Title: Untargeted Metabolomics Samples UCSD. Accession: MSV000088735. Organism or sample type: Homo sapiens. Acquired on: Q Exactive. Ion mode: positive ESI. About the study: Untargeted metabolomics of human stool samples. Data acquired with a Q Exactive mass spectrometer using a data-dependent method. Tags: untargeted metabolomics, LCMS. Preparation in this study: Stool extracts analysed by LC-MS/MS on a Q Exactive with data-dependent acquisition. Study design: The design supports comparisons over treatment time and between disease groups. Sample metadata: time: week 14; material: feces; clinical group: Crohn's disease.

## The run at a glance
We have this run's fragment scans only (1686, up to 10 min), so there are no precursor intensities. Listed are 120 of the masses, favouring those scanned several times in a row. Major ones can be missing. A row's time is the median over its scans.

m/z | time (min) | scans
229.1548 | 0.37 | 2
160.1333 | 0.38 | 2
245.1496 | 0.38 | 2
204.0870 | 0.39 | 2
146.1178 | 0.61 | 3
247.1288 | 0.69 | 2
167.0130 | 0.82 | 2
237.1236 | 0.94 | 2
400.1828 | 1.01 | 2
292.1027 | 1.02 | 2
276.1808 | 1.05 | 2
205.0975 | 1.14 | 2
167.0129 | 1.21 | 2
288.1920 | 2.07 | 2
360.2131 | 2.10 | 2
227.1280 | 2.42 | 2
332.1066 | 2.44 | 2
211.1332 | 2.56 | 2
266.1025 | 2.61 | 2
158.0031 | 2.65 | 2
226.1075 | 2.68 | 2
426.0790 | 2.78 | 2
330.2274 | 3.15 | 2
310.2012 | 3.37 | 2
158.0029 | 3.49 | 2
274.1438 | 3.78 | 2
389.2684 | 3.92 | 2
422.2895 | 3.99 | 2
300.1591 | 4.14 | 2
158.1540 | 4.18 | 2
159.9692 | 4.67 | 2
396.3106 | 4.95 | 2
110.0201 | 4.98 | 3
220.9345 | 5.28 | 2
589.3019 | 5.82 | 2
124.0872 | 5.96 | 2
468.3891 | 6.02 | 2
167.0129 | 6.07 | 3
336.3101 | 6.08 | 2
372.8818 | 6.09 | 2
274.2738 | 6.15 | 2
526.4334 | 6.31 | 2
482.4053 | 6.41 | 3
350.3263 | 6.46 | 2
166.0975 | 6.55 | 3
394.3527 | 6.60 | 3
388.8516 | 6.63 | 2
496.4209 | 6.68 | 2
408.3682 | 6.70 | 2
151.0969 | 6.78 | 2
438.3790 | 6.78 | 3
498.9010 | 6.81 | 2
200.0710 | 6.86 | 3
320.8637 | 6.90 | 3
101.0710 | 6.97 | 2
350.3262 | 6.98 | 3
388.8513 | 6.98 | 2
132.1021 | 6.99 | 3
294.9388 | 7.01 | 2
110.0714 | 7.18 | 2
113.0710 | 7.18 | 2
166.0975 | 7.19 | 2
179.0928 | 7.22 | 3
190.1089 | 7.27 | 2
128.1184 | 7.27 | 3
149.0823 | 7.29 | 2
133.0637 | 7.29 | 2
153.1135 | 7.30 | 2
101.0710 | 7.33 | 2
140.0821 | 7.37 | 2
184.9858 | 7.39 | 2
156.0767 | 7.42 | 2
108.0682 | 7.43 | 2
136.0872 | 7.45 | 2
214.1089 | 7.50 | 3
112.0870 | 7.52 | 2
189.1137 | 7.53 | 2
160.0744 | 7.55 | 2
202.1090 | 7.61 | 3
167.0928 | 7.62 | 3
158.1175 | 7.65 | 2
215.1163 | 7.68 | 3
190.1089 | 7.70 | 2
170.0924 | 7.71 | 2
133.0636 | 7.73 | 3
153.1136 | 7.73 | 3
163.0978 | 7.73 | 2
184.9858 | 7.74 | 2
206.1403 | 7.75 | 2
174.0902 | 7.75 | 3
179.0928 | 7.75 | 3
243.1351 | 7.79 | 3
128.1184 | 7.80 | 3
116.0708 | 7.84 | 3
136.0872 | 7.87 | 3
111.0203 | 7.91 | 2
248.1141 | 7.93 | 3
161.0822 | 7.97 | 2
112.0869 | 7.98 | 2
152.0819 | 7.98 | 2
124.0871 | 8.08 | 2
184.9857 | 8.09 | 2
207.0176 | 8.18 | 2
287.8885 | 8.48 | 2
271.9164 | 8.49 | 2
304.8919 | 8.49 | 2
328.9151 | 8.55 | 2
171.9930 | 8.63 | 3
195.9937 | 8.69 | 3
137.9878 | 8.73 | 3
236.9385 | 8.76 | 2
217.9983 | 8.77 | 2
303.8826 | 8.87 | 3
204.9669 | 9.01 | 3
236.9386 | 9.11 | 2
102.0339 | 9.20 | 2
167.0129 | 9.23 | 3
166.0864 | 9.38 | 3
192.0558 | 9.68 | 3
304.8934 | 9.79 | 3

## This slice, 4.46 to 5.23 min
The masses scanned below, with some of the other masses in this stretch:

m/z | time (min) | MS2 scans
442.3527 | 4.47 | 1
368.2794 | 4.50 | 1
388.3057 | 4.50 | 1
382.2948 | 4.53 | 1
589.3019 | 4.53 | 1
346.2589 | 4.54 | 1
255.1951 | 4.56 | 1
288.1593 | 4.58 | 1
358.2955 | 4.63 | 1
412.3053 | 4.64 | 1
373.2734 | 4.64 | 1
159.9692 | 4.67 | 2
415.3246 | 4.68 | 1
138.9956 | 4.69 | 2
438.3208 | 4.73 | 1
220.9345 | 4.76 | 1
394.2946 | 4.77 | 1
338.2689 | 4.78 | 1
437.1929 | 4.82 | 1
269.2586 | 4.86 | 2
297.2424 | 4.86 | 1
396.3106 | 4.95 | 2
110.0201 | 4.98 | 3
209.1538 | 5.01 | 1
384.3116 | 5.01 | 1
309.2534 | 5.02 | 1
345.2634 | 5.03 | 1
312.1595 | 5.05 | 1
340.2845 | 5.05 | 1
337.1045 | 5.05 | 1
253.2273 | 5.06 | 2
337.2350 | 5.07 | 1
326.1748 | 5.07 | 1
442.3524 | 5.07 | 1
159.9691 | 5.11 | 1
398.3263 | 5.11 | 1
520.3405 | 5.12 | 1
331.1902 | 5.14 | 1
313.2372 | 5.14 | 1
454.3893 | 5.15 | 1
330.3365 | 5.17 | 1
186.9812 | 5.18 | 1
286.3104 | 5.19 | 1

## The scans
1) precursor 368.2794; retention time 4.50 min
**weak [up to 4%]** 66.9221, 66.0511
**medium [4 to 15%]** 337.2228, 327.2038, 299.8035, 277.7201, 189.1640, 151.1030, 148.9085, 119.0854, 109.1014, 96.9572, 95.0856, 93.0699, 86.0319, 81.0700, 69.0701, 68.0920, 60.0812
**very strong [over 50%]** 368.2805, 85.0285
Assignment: Composition C21H38NO4+; not identified further. Class: Fatty Acyls.
Peak assignments: 60.0812 C3H10N+ | 69.0701 C5H9+ | 81.0700 C6H9+ | 85.0285 C4H5O2+ | 93.0699 C7H9+ | 95.0856 C7H11+ | 109.1014 C8H13+ | 119.0854 C9H11+ | 189.1640 C14H21+ (C7H17NO4 lost) | 368.2805 C21H38NO4+ (precursor)

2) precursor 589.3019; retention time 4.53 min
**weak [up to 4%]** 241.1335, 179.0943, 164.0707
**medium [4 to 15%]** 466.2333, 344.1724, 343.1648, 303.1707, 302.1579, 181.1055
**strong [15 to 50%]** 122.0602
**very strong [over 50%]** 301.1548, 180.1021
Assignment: Ion C33H41N4O6+, likely [M+H]+ of C33H40N4O6; structure open. Class: Tetrapyrroles and derivatives.
Chance of each structure for C33H40N4O6 [M+H]+: C=CC1=C(C)C(Cc2[nH]c(Cc3[nH]c(CC4NC(=O)C(C)=C4C=C)c(C)c3CCC(=O)O)c(CCC(=O)O)c2C)NC1=O 0.40 | C=CC1=C(C)C(Cc2[nH]c(Cc3[nH]c(CC4NC(=O)C(C=C)=C4C)c(C)c3CCC(=O)O)c(CCC(=O)O)c2C)NC1=O (in silico) 0.03 | not listed 0.57
Peak assignments: 122.0602 C7H8NO+ | 180.1021 C10H14NO2+ | 301.1548 C17H21N2O3+ | 303.1707 C17H23N2O3+ | 343.1648 C19H23N2O4+ | 466.2333 C26H32N3O5+ (C7H9NO lost)

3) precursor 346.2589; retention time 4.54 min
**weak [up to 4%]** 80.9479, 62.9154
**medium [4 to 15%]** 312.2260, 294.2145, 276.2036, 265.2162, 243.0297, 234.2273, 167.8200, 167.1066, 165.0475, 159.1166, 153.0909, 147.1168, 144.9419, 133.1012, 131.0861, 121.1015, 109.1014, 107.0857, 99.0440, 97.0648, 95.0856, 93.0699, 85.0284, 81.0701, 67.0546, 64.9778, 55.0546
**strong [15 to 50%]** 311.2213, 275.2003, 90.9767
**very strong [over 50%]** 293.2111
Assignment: Ion C18H36NO5+, likely [M+NH4]+ of C18H32O5; structure open. Class: Fatty Acyls.
Peak assignments: 55.0546 C4H7+ | 67.0546 C5H7+ | 81.0701 C6H9+ | 85.0284 C4H5O2+ | 93.0699 C7H9+ | 95.0856 C7H11+ | 97.0648 C6H9O+ | 99.0440 C5H7O2+ | 107.0857 C8H11+ | 109.1014 C8H13+ | 121.1015 C9H13+ | 131.0861 C10H11+ | 133.1012 C10H13+ | 147.1168 C11H15+ | 153.0909 C9H13O2+ | 159.1166 C12H15+ | 167.1066 C10H15O2+ | 265.2162 C17H29O2+ | 275.2003 C18H27O2+ | 293.2111 C18H29O3+ (2 H2O + NH3 lost) | 311.2213 C18H31O4+ (H2O + NH3 lost)

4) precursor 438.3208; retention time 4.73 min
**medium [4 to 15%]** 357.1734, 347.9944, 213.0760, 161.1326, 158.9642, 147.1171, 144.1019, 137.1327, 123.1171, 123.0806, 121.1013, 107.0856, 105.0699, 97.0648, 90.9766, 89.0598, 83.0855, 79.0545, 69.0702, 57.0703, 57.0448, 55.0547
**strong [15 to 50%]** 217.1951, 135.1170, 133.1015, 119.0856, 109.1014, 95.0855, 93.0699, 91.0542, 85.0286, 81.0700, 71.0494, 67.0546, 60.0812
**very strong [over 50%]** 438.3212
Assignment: acylcarnitine; CAR 18:3;O; C25H43NO5; [M+H]+. The places of the oxygens and of any double bond are not determined.
Peak assignments: 55.0547 C4H7+ | 57.0703 C4H9+ | 60.0812 C3H10N+ | 67.0546 C5H7+ | 69.0702 C5H9+ | 71.0494 C4H7O+ | 79.0545 C6H7+ | 81.0700 C6H9+ | 83.0855 C6H11+ | 85.0286 C4H5O2+ | 91.0542 C7H7+ | 93.0699 C7H9+ | 95.0855 C7H11+ | 97.0648 C6H9O+ | 105.0699 C8H9+ | 107.0856 C8H11+ | 109.1014 C8H13+ | 119.0856 C9H11+ | 121.1013 C9H13+ | 123.0806 C8H11O+ | 123.1171 C9H15+ | 133.1015 C10H13+ | 135.1170 C10H15+ | 137.1327 C10H17+ | 144.1019 C7H14NO2+ | 147.1171 C11H15+ | 161.1326 C12H17+ | 213.0760 C10H13O5+ | 217.1951 C16H25+ | 438.3212 C25H44NO5+ (precursor)

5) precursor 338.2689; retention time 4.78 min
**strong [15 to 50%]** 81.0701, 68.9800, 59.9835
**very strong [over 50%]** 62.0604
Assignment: Composition C20H36NO3+; not identified further.
Peak assignments: 62.0604 C2H8NO+ | 81.0701 C6H9+

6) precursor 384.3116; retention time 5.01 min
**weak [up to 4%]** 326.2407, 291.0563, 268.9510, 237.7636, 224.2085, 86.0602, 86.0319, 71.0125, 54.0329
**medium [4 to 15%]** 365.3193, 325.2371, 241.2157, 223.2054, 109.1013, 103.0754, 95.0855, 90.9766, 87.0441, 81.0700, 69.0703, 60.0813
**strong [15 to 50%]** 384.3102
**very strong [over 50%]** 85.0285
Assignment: [M+H]+ of CAR 15:1, C22H41NO4 (rule-based lipid annotation).
Peak assignments: 60.0813 C3H10N+ | 69.0703 C5H9+ | 81.0700 C6H9+ | 85.0285 C4H5O2+ | 87.0441 C4H7O2+ | 95.0855 C7H11+ | 103.0754 C5H11O2+ | 109.1013 C8H13+ | 223.2054 C15H27O+ (C7H15NO3 lost) | 241.2157 C15H29O2+ (C7H13NO2 lost) | 325.2371 C19H33O4+ (C3H9N lost) | 384.3102 C22H42NO4+ (precursor)

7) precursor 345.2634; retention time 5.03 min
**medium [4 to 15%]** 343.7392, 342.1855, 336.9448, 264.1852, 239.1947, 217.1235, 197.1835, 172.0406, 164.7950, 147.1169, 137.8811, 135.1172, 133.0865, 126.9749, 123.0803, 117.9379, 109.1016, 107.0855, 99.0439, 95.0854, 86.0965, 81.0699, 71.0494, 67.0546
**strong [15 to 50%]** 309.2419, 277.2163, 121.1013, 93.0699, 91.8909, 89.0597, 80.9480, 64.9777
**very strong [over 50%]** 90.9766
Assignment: Ion formula probably C19H37O5+. Much of the strong signal is not assigned to this ion.

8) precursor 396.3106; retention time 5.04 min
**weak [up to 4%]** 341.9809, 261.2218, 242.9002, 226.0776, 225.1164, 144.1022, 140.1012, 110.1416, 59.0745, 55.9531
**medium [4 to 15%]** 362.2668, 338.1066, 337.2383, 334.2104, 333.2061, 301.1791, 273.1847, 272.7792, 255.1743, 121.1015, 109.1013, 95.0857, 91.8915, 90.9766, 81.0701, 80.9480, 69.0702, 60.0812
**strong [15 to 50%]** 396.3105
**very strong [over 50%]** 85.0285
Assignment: [M+H]+ of CAR 16:2, C23H41NO4 (rule-based lipid annotation).
Peak assignments: 60.0812 C3H10N+ | 69.0702 C5H9+ | 81.0701 C6H9+ | 85.0285 C4H5O2+ | 95.0857 C7H11+ | 109.1013 C8H13+ | 121.1015 C9H13+ | 337.2383 C20H33O4+ (C3H9N lost) | 396.3105 C23H42NO4+ (precursor)

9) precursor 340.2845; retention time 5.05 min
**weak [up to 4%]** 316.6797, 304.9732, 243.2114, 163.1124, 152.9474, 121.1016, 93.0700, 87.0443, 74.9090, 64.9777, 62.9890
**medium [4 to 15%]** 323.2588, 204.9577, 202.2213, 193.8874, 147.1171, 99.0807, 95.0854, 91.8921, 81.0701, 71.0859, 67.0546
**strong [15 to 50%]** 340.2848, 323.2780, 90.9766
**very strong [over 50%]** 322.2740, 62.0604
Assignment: Ion C20H38NO3+, likely [M+H]+ of C20H37NO3; structure open. Class: Organonitrogen compounds.
Peak assignments: 62.0604 C2H8NO+ | 67.0546 C5H7+ | 71.0859 C5H11+ | 81.0701 C6H9+ | 95.0854 C7H11+ | 99.0807 C6H11O+ | 147.1171 C11H15+ | 322.2740 C20H36NO2+ (H2O lost) | 323.2588 C20H35O3+ (NH3 lost) | 340.2848 C20H38NO3+ (precursor)

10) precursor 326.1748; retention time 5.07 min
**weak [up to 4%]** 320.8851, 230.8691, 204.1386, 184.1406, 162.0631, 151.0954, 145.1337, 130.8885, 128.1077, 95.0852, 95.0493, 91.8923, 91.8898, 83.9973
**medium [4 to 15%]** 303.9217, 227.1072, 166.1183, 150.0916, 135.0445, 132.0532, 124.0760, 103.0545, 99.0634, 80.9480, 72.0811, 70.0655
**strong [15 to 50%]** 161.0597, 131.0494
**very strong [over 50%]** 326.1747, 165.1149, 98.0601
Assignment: Composition C20H24NO3+; not identified further. Class: Benzodioxoles.
Peak assignments: 70.0655 C4H8N+ | 72.0811 C4H10N+ | 98.0601 C5H8NO+ | 103.0545 C8H7+ | 124.0760 C7H10NO+ | 131.0494 C9H7O+ (C11H17NO2 lost) | 135.0445 C8H7O2+ (C12H17NO lost) | 150.0916 C9H12NO+ (C11H12O2 lost) | 161.0597 C10H9O2+ (C10H15NO lost) | 165.1149 C10H15NO+• | 227.1072 C15H15O2+ (C5H9NO lost) | 326.1747 C20H24NO3+ (precursor)

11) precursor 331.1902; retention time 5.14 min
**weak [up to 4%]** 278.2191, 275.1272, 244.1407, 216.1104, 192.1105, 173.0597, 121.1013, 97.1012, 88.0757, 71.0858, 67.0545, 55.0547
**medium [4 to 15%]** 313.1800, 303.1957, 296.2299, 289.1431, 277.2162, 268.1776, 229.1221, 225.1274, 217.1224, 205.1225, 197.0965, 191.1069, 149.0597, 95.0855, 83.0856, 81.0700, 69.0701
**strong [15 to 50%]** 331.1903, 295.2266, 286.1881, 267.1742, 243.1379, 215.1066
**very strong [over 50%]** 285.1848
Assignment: Formula C20H26O4, ion [M+H]+. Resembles carnosol (CC(C)c1cc2c(c(O)c1O)C13CCCC(C)(C)C1CC2OC3=O) but not peak for peak; possibly an isomer.
Peak assignments: 173.0597 C11H9O2+ (C9H18O2 lost) | 191.1069 C12H15O2+ (C8H12O2 lost) | 197.0965 C14H13O+ (C6H14O3 lost) | 205.1225 C13H17O2+ (C7H10O2 lost) | 215.1066 C14H15O2+ (C6H12O2 lost) | 217.1224 C14H17O2+ (C6H10O2 lost) | 225.1274 C16H17O+ (C4H10O3 lost) | 229.1221 C15H17O2+ (C5H10O2 lost) | 243.1379 C16H19O2+ (C4H8O2 lost) | 267.1742 C19H23O+ (CH2O2 + H2O lost) | 275.1272 C16H19O4+ (C4H8 lost) | 285.1848 C19H25O2+ (CH2O2 lost) | 289.1431 C17H21O4+ (C3H6 lost) | 303.1957 C19H27O3+ (CO lost) | 313.1800 C20H25O3+ (H2O lost) | 331.1903 C20H27O4+ (precursor)

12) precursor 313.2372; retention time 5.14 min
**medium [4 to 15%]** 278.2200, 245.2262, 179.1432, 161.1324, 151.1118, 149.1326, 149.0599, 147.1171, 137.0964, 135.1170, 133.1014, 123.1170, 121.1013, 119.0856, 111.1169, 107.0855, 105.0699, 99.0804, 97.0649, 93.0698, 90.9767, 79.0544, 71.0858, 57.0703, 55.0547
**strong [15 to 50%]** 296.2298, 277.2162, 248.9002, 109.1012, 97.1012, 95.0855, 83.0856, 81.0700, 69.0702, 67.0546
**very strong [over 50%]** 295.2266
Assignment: Level 3: related to FA 18:2, with +O2 (+31.9898 Da). Likely C18H32O4, observed as [M+H]+. Treat the relationship as a lead only.
Peak assignments: 57.0703 C4H9+ | 67.0546 C5H7+ | 69.0702 C5H9+ | 71.0858 C5H11+ | 81.0700 C6H9+ | 83.0856 C6H11+ | 93.0698 C7H9+ | 95.0855 C7H11+ | 97.0649 C6H9O+ | 97.1012 C7H13+ | 99.0804 C6H11O+ | 105.0699 C8H9+ | 107.0855 C8H11+ | 109.1012 C8H13+ | 111.1169 C8H15+ | 119.0856 C9H11+ | 121.1013 C9H13+ (C9H20O4 lost) | 123.1170 C9H15+ (C9H18O4 lost) | 133.1014 C10H13+ | 135.1170 C10H15+ (C8H18O4 lost) | 137.0964 C9H13O+ (C9H20O3 lost) | 147.1171 C11H15+ | 149.1326 C11H17+ (C7H16O4 lost) | 151.1118 C10H15O+ (C8H18O3 lost) | 161.1324 C12H17+ | 179.1432 C12H19O+ (C6H14O3 lost) | 277.2162 C18H29O2+ (2 H2O lost) | 295.2266 C18H31O3+ (H2O lost)

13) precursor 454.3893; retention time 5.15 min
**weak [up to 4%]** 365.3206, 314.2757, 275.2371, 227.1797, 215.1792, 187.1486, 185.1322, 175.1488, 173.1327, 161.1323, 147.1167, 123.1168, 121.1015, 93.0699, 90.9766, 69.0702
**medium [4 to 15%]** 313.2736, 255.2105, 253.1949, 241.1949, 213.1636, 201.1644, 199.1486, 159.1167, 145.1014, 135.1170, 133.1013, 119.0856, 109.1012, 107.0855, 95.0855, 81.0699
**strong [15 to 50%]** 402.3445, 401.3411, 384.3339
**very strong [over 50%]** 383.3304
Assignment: [M+NH4]+ of C27H48O4: 5beta-cholestane-3alpha,7alpha,12alpha,26-tetrol, CC(CO)CCCC(C)C1CCC2C3C(O)CC4CC(O)CCC4(C)C3CC(O)C12C, or an isomer much like it. Class: Steroids and steroid derivatives.
Chance of each structure for C27H48O4 [M+NH4]+: 5beta-cholestane-3alpha,7alpha,12alpha,26-tetrol, CC(CO)CCCC(C)C1CCC2C3C(O)CC4CC(O)CCC4(C)C3CC(O)C12C 0.42 | 5beta-Cholestane-3alpha,7alpha,12alpha,23-tetrol, CC(C)CC(O)CC(C)C1CCC2C3C(O)CC4CC(O)CCC4(C)C3CC(O)C12C 0.05 | Cholestane-3,7,12,25-tetrol, CC(CCCC(C)(C)O)C1CCC2C3C(O)CC4CC(O)CCC4(C)C3CC(O)C12C 0.04 | 5alpha-Cholestane-3alpha,7alpha,16alpha,26-tetrol, CC(CO)CCCC(C)C1C(O)CC2C3C(O)CC4CC(O)CCC4(C)C3CCC21C 0.04 | 5beta-cholestane-3alpha,7alpha,12alpha,24-tetrol, CC(C)C(O)CCC(C)C1CCC2C3C(O)CC4CC(O)CCC4(C)C3CC(O)C12C 0.03 | not listed 0.42
Peak assignments: 81.0699 C6H9+ | 95.0855 C7H11+ | 107.0855 C8H11+ | 109.1012 C8H13+ | 119.0856 C9H11+ | 133.1013 C10H13+ | 135.1170 C10H15+ | 145.1014 C11H13+ | 159.1167 C12H15+ | 199.1486 C15H19+ | 201.1644 C15H21+ | 213.1636 C16H21+ | 241.1949 C18H25+ | 313.2736 C19H37O3+ (C8H15NO lost) | 383.3304 C27H43O+ | 401.3411 C27H45O2+ (2 H2O + NH3 lost)

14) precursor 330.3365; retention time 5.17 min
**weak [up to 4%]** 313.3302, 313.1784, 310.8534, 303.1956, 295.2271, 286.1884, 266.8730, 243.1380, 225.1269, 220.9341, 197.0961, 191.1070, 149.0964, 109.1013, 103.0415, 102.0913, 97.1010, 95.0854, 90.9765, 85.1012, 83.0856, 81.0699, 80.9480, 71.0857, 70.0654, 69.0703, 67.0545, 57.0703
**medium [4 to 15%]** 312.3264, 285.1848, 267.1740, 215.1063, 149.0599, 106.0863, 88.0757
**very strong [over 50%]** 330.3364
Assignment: Composition C20H44NO2+; not identified further.

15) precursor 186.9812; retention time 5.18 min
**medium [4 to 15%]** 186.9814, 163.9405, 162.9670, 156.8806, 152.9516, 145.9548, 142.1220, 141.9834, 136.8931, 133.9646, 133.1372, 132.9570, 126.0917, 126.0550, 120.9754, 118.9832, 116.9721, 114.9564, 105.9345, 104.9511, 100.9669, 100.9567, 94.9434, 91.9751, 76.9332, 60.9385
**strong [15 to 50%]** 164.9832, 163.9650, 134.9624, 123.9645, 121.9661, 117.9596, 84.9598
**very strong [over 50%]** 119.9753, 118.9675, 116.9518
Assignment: Likely inorganic or metal-containing ion.

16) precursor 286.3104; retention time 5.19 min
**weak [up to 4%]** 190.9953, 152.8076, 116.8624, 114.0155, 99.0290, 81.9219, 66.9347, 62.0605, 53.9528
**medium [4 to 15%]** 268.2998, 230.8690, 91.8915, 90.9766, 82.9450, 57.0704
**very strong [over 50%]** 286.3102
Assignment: Ion formula probably C18H40NO+.

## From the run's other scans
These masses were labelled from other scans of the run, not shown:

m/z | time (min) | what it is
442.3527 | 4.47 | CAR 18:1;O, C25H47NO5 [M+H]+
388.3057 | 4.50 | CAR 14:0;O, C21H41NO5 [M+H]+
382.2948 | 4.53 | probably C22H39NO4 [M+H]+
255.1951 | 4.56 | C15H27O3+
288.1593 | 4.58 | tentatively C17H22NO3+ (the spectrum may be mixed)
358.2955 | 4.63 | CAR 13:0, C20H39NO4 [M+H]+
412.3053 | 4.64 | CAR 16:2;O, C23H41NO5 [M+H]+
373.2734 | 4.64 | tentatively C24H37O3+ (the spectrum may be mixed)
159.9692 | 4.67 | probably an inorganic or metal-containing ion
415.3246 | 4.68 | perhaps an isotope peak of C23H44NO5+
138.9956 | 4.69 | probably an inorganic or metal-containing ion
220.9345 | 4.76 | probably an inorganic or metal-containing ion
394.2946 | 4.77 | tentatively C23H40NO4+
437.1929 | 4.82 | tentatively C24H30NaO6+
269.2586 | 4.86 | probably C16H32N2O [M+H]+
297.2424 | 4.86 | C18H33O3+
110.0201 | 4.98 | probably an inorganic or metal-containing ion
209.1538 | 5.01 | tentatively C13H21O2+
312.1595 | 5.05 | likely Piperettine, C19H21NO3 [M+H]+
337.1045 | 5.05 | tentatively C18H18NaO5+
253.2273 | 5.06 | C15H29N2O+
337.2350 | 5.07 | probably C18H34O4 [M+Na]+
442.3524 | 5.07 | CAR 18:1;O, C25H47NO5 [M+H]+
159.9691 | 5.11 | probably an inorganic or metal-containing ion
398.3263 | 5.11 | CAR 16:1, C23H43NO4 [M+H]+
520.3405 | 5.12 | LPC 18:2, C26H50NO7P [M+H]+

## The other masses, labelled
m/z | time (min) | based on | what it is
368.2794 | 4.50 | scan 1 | C21H38NO4+
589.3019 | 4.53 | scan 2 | probably C33H40N4O6 [M+H]+
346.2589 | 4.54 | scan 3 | probably C18H32O5 [M+NH4]+
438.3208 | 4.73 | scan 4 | CAR 18:3;O, C25H43NO5 [M+H]+
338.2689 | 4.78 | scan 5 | C20H36NO3+
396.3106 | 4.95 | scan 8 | CAR 16:2, C23H41NO4 [M+H]+
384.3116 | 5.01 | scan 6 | CAR 15:1, C22H41NO4 [M+H]+
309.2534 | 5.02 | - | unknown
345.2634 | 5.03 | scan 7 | tentatively C19H37O5+ (the spectrum may be mixed)
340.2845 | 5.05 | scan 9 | probably C20H37NO3 [M+H]+
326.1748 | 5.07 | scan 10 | C20H24NO3+
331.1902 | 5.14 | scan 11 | tentatively carnosol or an isomer, C20H26O4 [M+H]+
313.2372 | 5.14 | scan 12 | probably C18H32O4 [M+H]+
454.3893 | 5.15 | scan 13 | 5beta-cholestane-3alpha,7alpha,12alpha,26-tetrol or an isomer, C27H48O4 [M+NH4]+
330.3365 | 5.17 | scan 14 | probably C20H44NO2+
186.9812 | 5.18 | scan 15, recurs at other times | probably an inorganic or metal-containing ion (perhaps background, or a peak's tail)
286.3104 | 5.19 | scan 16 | tentatively C18H40NO+